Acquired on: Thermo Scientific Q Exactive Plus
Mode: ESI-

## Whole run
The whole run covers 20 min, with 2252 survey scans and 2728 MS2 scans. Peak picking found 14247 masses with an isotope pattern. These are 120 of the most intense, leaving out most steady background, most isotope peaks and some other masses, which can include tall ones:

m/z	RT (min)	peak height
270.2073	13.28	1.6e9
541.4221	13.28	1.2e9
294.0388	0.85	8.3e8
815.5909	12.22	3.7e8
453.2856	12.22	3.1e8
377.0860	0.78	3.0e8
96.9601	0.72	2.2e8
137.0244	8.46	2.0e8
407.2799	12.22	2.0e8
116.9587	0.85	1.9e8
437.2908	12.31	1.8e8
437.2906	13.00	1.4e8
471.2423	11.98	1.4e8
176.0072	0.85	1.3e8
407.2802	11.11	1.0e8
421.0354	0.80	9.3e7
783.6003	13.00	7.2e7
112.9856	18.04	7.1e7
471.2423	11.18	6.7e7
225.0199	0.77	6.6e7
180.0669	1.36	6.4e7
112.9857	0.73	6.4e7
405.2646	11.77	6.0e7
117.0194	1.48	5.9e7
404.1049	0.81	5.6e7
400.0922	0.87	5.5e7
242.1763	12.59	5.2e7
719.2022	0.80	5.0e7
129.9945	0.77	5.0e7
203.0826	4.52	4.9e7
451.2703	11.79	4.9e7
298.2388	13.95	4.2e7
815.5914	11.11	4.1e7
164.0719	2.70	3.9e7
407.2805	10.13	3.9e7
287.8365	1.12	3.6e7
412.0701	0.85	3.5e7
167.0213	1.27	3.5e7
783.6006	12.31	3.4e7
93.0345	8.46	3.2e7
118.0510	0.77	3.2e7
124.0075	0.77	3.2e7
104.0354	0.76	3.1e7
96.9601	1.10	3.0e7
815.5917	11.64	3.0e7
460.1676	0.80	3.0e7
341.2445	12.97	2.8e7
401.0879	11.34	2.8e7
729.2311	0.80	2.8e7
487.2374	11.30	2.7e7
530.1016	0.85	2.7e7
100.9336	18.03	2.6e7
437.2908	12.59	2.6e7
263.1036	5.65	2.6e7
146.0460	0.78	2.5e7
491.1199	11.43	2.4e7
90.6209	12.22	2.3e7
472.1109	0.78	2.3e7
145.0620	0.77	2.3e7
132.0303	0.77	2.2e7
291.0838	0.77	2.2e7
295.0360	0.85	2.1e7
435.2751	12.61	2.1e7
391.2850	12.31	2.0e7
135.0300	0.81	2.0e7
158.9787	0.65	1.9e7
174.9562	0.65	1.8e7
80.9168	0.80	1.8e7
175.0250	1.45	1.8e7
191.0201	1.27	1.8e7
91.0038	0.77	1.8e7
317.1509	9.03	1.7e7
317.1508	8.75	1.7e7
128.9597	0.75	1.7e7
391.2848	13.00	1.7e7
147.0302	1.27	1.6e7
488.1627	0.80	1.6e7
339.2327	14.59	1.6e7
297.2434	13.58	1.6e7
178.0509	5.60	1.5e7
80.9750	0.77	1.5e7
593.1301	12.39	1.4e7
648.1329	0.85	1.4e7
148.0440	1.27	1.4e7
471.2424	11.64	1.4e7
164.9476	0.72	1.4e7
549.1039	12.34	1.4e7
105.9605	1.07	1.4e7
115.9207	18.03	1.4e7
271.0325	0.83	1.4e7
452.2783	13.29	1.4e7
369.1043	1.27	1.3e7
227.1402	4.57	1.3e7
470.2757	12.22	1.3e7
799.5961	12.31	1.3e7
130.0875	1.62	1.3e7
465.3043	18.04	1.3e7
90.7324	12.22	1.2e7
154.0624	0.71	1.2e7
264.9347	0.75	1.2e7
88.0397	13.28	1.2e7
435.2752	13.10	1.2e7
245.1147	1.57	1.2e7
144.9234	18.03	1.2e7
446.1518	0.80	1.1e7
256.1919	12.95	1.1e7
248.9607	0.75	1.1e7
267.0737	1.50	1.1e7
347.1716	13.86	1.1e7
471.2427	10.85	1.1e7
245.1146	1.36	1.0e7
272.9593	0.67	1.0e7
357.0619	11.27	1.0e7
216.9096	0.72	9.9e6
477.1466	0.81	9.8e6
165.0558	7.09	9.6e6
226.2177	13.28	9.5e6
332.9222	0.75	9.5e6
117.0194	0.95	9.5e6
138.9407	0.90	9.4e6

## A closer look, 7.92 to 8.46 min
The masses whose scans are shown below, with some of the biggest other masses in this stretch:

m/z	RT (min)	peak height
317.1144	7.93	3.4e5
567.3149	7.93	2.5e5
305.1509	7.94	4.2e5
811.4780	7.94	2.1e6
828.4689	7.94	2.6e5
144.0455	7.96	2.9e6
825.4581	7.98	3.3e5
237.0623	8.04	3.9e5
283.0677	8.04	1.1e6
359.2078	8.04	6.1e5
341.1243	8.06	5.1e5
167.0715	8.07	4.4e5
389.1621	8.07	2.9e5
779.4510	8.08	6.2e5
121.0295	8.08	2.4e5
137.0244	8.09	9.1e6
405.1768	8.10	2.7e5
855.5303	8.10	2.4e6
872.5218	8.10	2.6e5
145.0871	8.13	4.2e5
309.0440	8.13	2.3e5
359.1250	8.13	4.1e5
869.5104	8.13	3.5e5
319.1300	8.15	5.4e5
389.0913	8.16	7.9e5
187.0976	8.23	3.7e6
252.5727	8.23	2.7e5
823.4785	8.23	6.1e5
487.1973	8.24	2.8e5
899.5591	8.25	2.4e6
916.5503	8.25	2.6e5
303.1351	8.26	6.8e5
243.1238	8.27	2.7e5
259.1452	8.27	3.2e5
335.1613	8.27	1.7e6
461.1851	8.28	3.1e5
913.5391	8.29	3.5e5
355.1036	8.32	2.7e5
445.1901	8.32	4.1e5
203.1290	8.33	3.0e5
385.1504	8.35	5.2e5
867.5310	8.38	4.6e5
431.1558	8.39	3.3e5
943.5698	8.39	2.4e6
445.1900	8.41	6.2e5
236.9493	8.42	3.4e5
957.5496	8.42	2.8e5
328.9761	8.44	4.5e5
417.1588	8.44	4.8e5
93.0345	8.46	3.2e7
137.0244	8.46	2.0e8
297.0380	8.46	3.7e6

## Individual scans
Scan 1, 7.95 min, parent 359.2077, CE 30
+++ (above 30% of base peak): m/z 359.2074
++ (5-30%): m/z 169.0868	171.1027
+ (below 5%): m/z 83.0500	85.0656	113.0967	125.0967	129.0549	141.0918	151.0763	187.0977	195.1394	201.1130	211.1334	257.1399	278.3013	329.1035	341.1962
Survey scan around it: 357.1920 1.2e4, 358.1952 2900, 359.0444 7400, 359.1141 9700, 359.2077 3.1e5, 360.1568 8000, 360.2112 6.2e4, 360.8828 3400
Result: The ion is C18H31O7-. Class: Fatty Acyls.
Peak formulas, by exact mass:
- 83.0500 C5H7O-
- 85.0656 C5H9O-
- 113.0967 C7H13O-
- 125.0967 C8H13O-
- 129.0549 C6H9O3-
- 141.0918 C8H13O2-
- 151.0763 C9H11O2-
- 169.0868 C9H13O3-
- 171.1027 C9H15O3-
- 187.0977 C9H15O4-
- 195.1394 C12H19O2-
- 201.1130 C10H17O4-
- 211.1334 C12H19O3-
- 257.1399 C13H21O5-
- 341.1962 C18H29O6- loss of H2O
- 359.2074 precursor

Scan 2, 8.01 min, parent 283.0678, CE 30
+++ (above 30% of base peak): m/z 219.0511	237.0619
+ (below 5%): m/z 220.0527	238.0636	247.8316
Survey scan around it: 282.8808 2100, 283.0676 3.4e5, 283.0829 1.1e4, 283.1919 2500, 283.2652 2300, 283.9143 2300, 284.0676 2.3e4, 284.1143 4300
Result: Precursor loses CH2O2 to 237.0619, CH2O2 + H2O to 219.0511. Formula candidates: C9H15O10-, score 0.89. Assuming C9H15O10-: assigned product ions: 237.0619 C8H13O8-, 219.0511 C8H11O7-.

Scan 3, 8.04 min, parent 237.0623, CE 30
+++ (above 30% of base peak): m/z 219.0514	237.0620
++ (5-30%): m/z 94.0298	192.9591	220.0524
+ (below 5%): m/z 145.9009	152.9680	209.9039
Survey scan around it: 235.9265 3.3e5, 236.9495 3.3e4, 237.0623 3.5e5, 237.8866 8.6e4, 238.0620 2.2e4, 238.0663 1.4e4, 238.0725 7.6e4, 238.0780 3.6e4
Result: Precursor loses H2O to 219.0514. Formula candidates: C8H13O8-, score 0.77; C9H9N4O4-, score 0.14. The first would be C8H14O8 as [M-H]-.

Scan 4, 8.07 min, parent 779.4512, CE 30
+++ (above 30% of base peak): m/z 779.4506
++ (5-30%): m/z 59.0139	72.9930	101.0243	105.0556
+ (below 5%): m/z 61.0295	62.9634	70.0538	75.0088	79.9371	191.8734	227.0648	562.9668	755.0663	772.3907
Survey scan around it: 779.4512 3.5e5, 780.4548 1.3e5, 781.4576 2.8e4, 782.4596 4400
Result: Unknown.

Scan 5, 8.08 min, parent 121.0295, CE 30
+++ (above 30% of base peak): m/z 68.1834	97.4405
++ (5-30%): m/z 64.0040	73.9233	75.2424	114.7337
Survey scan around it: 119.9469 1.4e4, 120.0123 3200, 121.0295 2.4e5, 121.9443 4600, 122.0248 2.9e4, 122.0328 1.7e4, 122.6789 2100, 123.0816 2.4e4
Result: The ion is C7H5O2-. May be an in-source fragment. Much of the strong signal is not assigned to this ion.

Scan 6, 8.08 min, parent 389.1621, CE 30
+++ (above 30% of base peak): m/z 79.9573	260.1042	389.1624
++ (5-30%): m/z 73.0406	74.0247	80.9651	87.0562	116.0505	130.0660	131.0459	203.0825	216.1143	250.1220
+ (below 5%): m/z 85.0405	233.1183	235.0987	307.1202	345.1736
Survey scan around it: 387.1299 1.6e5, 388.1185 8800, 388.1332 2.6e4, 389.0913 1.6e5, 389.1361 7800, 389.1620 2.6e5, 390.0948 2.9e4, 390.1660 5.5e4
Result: Ion formula probably C22H21N4O3-.
Peak formulas, by exact mass:
- 73.0406 C2H5N2O-
- 74.0247 C2H4NO2-
- 85.0405 C3H5N2O-
- 87.0562 C3H7N2O-
- 116.0505 C8H6N-
- 130.0660 C9H8N-
- 131.0459 C4H7N2O3-
- 203.0825 C11H11N2O2-
- 216.1143 C12H14N3O-
- 233.1183 C14H17O3-
- 235.0987 C14H11N4-
- 250.1220 C15H14N4-•
- 260.1042 C13H14N3O3-
- 307.1202 C17H15N4O2- loss of C5H6O
- 389.1624 precursor

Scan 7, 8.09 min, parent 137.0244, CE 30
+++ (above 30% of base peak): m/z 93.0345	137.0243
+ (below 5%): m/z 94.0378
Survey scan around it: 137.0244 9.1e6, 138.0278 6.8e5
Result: The ion is C7H5O3-.
Peak formulas, by exact mass:
- 93.0345 C6H5O- loss of CO2
- 137.0243 precursor

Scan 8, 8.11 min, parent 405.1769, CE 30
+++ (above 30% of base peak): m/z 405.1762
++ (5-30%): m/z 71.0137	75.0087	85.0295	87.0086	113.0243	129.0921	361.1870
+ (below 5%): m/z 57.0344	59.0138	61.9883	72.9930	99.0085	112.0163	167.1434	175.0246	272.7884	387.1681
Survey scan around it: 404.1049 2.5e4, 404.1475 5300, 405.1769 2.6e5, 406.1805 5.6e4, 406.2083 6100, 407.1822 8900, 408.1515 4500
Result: The ion is C18H29O10-.
Peak formulas, by exact mass:
- 57.0344 C3H5O-
- 59.0138 C2H3O2-
- 71.0137 C3H3O2-
- 72.9930 C2HO3-
- 75.0087 C2H3O3-
- 85.0295 C4H5O2-
- 87.0086 C3H3O3-
- 99.0085 C4H3O3-
- 112.0163 C5H4O3-•
- 113.0243 C5H5O3-
- 129.0921 C7H13O2-
- 167.1434 C11H19O-
- 175.0246 C6H7O6-
- 361.1870 C17H29O8- loss of CO2
- 405.1762 precursor

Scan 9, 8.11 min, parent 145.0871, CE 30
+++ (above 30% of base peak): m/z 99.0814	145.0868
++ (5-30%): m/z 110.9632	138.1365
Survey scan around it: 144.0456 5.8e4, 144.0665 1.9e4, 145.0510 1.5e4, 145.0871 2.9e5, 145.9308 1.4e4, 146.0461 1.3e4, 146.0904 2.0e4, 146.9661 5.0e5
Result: The ion is C7H13O3-.
Peak formulas, by exact mass:
- 99.0814 C6H11O- loss of CH2O2
- 145.0868 precursor

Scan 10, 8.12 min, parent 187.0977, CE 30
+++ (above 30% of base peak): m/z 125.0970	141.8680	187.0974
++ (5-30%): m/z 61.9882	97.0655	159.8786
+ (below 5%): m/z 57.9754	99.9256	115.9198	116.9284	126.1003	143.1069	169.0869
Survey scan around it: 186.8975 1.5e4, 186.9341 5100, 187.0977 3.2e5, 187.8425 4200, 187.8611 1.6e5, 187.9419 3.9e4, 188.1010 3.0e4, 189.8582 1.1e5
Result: C9H15O4-; most likely C9H16O4 as [M-H]-. No structure assigned.
Peak formulas, by exact mass:
- 97.0655 C6H9O- loss of C3H6O3
- 125.0970 C8H13O- loss of CH2O3
- 187.0974 precursor
Chance of each structure for C9H16O4 [M-H]-:
- Azelaic acid, O=C(O)CCCCCCCC(=O)O, p=30%
- none of these, p=70%

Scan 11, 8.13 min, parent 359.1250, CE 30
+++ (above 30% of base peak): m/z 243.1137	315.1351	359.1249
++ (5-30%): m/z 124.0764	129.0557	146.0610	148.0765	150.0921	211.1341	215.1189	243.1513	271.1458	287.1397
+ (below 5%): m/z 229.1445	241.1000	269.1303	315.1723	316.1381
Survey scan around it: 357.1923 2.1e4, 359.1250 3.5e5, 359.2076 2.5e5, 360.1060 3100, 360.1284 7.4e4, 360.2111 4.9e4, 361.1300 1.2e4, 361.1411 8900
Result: C18H19N2O6-; most likely C18H20N2O6 as [M-H]-. No structure assigned. Class: Tetrapyrroles and derivatives.
Peak formulas, by exact mass:
- 124.0764 C7H10NO-
- 129.0557 C6H9O3-
- 146.0610 C9H8NO-
- 148.0765 C9H10NO-
- 150.0921 C9H12NO-
- 215.1189 C13H15N2O-
- 243.1137 C14H15N2O2-
- 271.1458 C16H19N2O2- loss of C2O4
- 287.1397 C16H19N2O3- loss of C2O3
- 315.1351 C17H19N2O4- loss of CO2
- 359.1249 precursor
Chance of each structure for C18H20N2O6 [M-H]-:
- CC1=C(CCC(=O)O)C(=Cc2[nH]c(C=O)c(C)c2CCC(=O)O)NC1=O (in silico), p=12%
- none of these, p=88%

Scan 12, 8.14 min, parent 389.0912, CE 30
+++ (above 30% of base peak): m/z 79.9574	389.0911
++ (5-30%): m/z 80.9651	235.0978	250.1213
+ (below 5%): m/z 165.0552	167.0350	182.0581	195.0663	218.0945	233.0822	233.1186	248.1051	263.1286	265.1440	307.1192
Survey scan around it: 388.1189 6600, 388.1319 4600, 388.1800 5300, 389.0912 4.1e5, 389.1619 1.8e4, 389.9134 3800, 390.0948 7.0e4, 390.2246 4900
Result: C16H21O9S-; most likely C16H22O9S as [M-H]-. No structure assigned.
Peak formulas, by exact mass:
- 80.9651 HO3S-
- 233.1186 C14H17O3-
- 235.0978 C13H15O4-
- 263.1286 C15H19O4-
- 389.0911 precursor

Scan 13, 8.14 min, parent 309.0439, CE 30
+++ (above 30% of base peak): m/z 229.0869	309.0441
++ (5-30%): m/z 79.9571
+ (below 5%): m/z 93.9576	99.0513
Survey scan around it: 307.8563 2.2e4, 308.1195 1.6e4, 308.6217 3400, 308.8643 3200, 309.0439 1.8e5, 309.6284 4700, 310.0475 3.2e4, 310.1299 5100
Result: C14H13O6S-; most likely C14H14O6S as [M-H]-. No structure assigned.
Peak formulas, by exact mass:
- 229.0869 C14H13O3- loss of SO3
- 309.0441 precursor
Chance of each structure for C14H14O6S [M-H]-:
- O=c1oc2cc(OS(=O)(=O)O)ccc2c2c1CCCCC2, p=16%
- Dihydroresveratrol 4'-sulfate, O=S(=O)(O)Oc1ccc(CCc2cc(O)cc(O)c2)cc1, p=6%
- 1-(sulfooxy)-diorcinol, Cc1cc(O)cc(Oc2cc(C)cc(OS(=O)(=O)O)c2)c1, p=5%
- none of these, p=73%

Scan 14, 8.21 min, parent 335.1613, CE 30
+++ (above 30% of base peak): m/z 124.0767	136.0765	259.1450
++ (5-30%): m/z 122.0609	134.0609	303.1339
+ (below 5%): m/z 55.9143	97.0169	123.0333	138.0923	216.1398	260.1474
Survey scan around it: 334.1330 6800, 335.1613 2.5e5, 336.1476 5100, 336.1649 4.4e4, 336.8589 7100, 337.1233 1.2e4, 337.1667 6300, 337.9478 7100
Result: C17H23N2O5-; most likely C17H24N2O5 as [M-H]-. No structure assigned.
Peak formulas, by exact mass:
- 122.0609 C7H8NO-
- 124.0767 C7H10NO-
- 134.0609 C8H8NO-
- 136.0765 C8H10NO-
- 216.1398 C14H18NO-
- 259.1450 C15H19N2O2- loss of C2H4O3
- 303.1339 C16H19N2O4- loss of CH4O

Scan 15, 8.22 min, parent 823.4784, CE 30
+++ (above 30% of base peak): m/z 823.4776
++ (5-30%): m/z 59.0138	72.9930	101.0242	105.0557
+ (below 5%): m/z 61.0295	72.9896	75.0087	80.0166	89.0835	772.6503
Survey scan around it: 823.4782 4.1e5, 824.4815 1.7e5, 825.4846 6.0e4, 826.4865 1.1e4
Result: No annotation.

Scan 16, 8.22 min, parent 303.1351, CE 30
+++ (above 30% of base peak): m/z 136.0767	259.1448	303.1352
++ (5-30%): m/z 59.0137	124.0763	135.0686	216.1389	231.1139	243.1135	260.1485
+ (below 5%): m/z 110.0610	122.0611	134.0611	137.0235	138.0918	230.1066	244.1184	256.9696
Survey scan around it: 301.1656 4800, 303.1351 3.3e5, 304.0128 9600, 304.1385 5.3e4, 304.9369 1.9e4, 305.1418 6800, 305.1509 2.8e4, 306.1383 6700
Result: Comes out with scan 14, whose fragments include this mass, so it may be a piece formed before the scan. Without that clue: The ion is C16H19N2O4-.
Peak formulas, by exact mass:
- 59.0137 C2H3O2-
- 122.0611 C7H8NO-
- 124.0763 C7H10NO-
- 134.0611 C8H8NO-
- 136.0767 C8H10NO-
- 216.1389 C14H18NO- loss of C2HNO3
- 231.1139 C13H15N2O2- loss of C3H4O2
- 243.1135 C14H15N2O2- loss of C2H4O2
- 259.1448 C15H19N2O2- loss of CO2
- 303.1352 precursor

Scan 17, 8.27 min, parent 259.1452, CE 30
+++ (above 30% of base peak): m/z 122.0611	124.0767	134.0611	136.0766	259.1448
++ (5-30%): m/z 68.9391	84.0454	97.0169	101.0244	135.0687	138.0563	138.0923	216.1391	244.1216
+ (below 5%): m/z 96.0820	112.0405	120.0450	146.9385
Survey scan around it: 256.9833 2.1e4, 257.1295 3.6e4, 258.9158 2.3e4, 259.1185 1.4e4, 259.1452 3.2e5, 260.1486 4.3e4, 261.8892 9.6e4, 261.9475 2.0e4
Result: Comes out with scan 14, whose fragments include this mass, so it may be a piece broken off in the ion source. Going by this scan only: The ion is C15H19N2O2-.
Peak formulas, by exact mass:
- 84.0454 C4H6NO-
- 96.0820 C6H10N-
- 97.0169 C4H3NO2-•
- 112.0405 C5H6NO2-
- 120.0450 C7H6NO-
- 122.0611 C7H8NO-
- 124.0767 C7H10NO-
- 134.0611 C8H8NO-
- 135.0687 C8H9NO-•
- 136.0766 C8H10NO-
- 138.0563 C7H8NO2-
- 138.0923 C8H12NO-
- 216.1391 C14H18NO- loss of HNCO
- 259.1448 precursor

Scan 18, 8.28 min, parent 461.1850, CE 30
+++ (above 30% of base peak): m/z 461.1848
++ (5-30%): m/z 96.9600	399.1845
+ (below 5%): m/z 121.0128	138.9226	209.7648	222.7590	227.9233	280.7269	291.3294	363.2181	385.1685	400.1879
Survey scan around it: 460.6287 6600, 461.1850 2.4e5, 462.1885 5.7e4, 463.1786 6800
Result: C21H33O9S-; most likely C21H34O9S as [M-H]-. No structure assigned. Class: Steroids and steroid derivatives.
Peak formulas, by exact mass:
- 96.9600 HO4S-
- 363.2181 C21H31O5- loss of H2O4S
- 385.1685 C19H29O6S- loss of C2H4O3
- 399.1845 C20H31O6S- loss of CH2O3
- 461.1848 precursor

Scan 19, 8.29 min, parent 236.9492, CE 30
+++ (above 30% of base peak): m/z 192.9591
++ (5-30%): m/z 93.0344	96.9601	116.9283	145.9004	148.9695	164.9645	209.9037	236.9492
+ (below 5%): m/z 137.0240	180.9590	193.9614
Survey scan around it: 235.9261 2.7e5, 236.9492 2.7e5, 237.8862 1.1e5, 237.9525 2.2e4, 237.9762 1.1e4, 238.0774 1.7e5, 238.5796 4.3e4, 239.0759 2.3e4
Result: Likely inorganic or metal-containing ion.

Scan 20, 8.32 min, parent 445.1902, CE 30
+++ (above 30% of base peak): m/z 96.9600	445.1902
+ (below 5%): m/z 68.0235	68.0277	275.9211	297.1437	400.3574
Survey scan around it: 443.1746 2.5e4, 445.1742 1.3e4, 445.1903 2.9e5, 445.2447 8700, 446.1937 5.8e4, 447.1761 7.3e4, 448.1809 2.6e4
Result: C21H33O8S-; most likely C21H34O8S as [M-H]-. No structure assigned. Class: Steroids and steroid derivatives. This scan alone may not settle the call.
Peak formulas, by exact mass:
- 96.9600 HO4S-
- 445.1902 precursor
Chance of each structure for C21H34O8S [M-H]-:
- CC12CCC(O)CC1CCC1C2C(OS(=O)(=O)O)CC2(C)C1CCC2(O)C(=O)CO (in silico), p=6%
- Ptilosteroid A, C=CC1C(O)C(O)C2C3CCC4C(O)C(O)C(OS(=O)(=O)O)CC4(C)C3CCC12C, p=4%
- CC12CCC(OS(=O)(=O)O)CC1CCC1C2C(O)CC2(C)C1CCC2(O)C(=O)CO (in silico), p=3%
- none of these, p=87%

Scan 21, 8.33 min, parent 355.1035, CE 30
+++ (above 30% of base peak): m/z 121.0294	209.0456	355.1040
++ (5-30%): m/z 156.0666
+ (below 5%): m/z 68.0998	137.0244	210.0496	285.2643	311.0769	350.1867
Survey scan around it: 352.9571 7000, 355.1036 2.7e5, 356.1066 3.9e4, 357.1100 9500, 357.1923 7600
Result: C16H19O9-; most likely C16H20O9 as [M-H]-. No structure assigned. Class: Benzene and substituted derivatives.
Peak formulas, by exact mass:
- 121.0294 C7H5O2-
- 209.0456 C10H9O5-
- 311.0769 C14H15O8- loss of C2H4O
- 355.1040 precursor
Chance of each structure for C16H20O9 [M-H]-:
- O=C(O)COCCOCCOC(=O)c1ccc(C(=O)OCCO)cc1 (in silico), p=14%
- none of these, p=86%

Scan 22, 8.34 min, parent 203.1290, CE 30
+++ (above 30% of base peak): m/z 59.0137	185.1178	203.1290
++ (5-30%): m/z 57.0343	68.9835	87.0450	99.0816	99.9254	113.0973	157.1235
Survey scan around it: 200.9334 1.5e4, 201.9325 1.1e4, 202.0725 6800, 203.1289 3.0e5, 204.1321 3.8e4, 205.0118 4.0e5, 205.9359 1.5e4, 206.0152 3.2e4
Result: The ion is C10H19O4-.
Peak formulas, by exact mass:
- 57.0343 C3H5O-
- 59.0137 C2H3O2-
- 87.0450 C4H7O2-
- 99.0816 C6H11O-
- 113.0973 C7H13O- loss of C3H6O3
- 157.1235 C9H17O2- loss of CH2O2
- 185.1178 C10H17O3- loss of H2O
- 203.1290 precursor

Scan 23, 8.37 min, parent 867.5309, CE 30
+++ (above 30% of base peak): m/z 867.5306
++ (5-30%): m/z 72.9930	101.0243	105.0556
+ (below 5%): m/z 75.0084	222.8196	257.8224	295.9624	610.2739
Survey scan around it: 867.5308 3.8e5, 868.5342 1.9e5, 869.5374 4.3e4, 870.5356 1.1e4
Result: Unknown.

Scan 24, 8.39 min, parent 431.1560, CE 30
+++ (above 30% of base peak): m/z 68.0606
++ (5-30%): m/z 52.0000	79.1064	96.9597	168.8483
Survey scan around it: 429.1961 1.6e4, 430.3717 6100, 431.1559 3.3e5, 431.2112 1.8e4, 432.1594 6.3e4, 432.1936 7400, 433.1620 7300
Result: Ion formula probably C19H27O11-. Much of the strong signal is not assigned to this ion.

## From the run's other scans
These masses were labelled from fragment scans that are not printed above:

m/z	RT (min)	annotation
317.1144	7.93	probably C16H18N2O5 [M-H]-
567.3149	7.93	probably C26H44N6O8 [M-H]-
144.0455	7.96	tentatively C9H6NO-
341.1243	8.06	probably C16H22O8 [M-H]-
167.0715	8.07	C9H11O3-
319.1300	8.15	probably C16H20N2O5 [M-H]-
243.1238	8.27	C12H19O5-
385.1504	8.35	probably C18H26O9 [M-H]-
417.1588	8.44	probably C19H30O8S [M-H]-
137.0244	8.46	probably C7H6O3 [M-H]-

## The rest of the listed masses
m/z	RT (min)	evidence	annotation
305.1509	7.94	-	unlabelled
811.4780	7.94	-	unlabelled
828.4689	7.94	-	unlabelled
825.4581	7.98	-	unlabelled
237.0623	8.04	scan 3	unlabelled
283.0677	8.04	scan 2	unlabelled
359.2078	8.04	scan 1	C18H31O7-
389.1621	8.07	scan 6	tentatively C22H21N4O3-
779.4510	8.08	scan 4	unlabelled
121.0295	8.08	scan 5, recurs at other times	probably C7H5O2- (the spectrum may be mixed) (perhaps background, or a peak's tail)
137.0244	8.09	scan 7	C7H5O3-
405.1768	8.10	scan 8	C18H29O10-
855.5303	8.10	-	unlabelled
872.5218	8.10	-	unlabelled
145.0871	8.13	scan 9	C7H13O3-
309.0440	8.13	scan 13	probably C14H14O6S [M-H]-
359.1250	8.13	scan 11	probably C18H20N2O6 [M-H]-
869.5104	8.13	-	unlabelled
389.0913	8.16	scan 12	probably C16H22O9S [M-H]-
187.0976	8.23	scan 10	probably C9H16O4 [M-H]-
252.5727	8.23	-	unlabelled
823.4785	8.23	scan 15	unlabelled
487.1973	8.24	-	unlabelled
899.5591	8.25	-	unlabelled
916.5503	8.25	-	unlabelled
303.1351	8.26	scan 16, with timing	C16H19N2O4-, probably an in-source fragment of the molecule that gives 335.1613 (C17H24N2O5)
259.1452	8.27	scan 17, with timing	C15H19N2O2-, probably an in-source fragment of the molecule that gives 335.1613 (C17H24N2O5)
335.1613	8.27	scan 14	probably C17H24N2O5 [M-H]-
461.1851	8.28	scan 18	probably C21H34O9S [M-H]-
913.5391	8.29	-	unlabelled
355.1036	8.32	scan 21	probably C16H20O9 [M-H]-
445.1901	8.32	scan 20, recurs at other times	probably C21H34O8S [M-H]- (perhaps background, or a peak's tail)
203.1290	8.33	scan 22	C10H19O4-
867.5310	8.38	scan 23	unlabelled
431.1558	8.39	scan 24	tentatively C19H27O11- (the spectrum may be mixed)
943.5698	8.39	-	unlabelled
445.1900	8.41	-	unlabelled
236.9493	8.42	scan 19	probably an inorganic or metal-containing ion
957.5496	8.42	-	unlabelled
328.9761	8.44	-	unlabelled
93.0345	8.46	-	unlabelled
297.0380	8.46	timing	probably [2M+Na-2H]- of the molecule that gives 137.0244 (C7H6O3)

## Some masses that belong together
- At 8.27 min, 3 masses probably come from one molecule, C17H24N2O5: 335.1613 [M-H]-, 259.1452 fragment and 303.1351 fragment.
- At 8.46 min, 2 masses probably come from one molecule, C7H6O3: 137.0244 [M-H]- and 297.0380 [2M+Na-2H]-.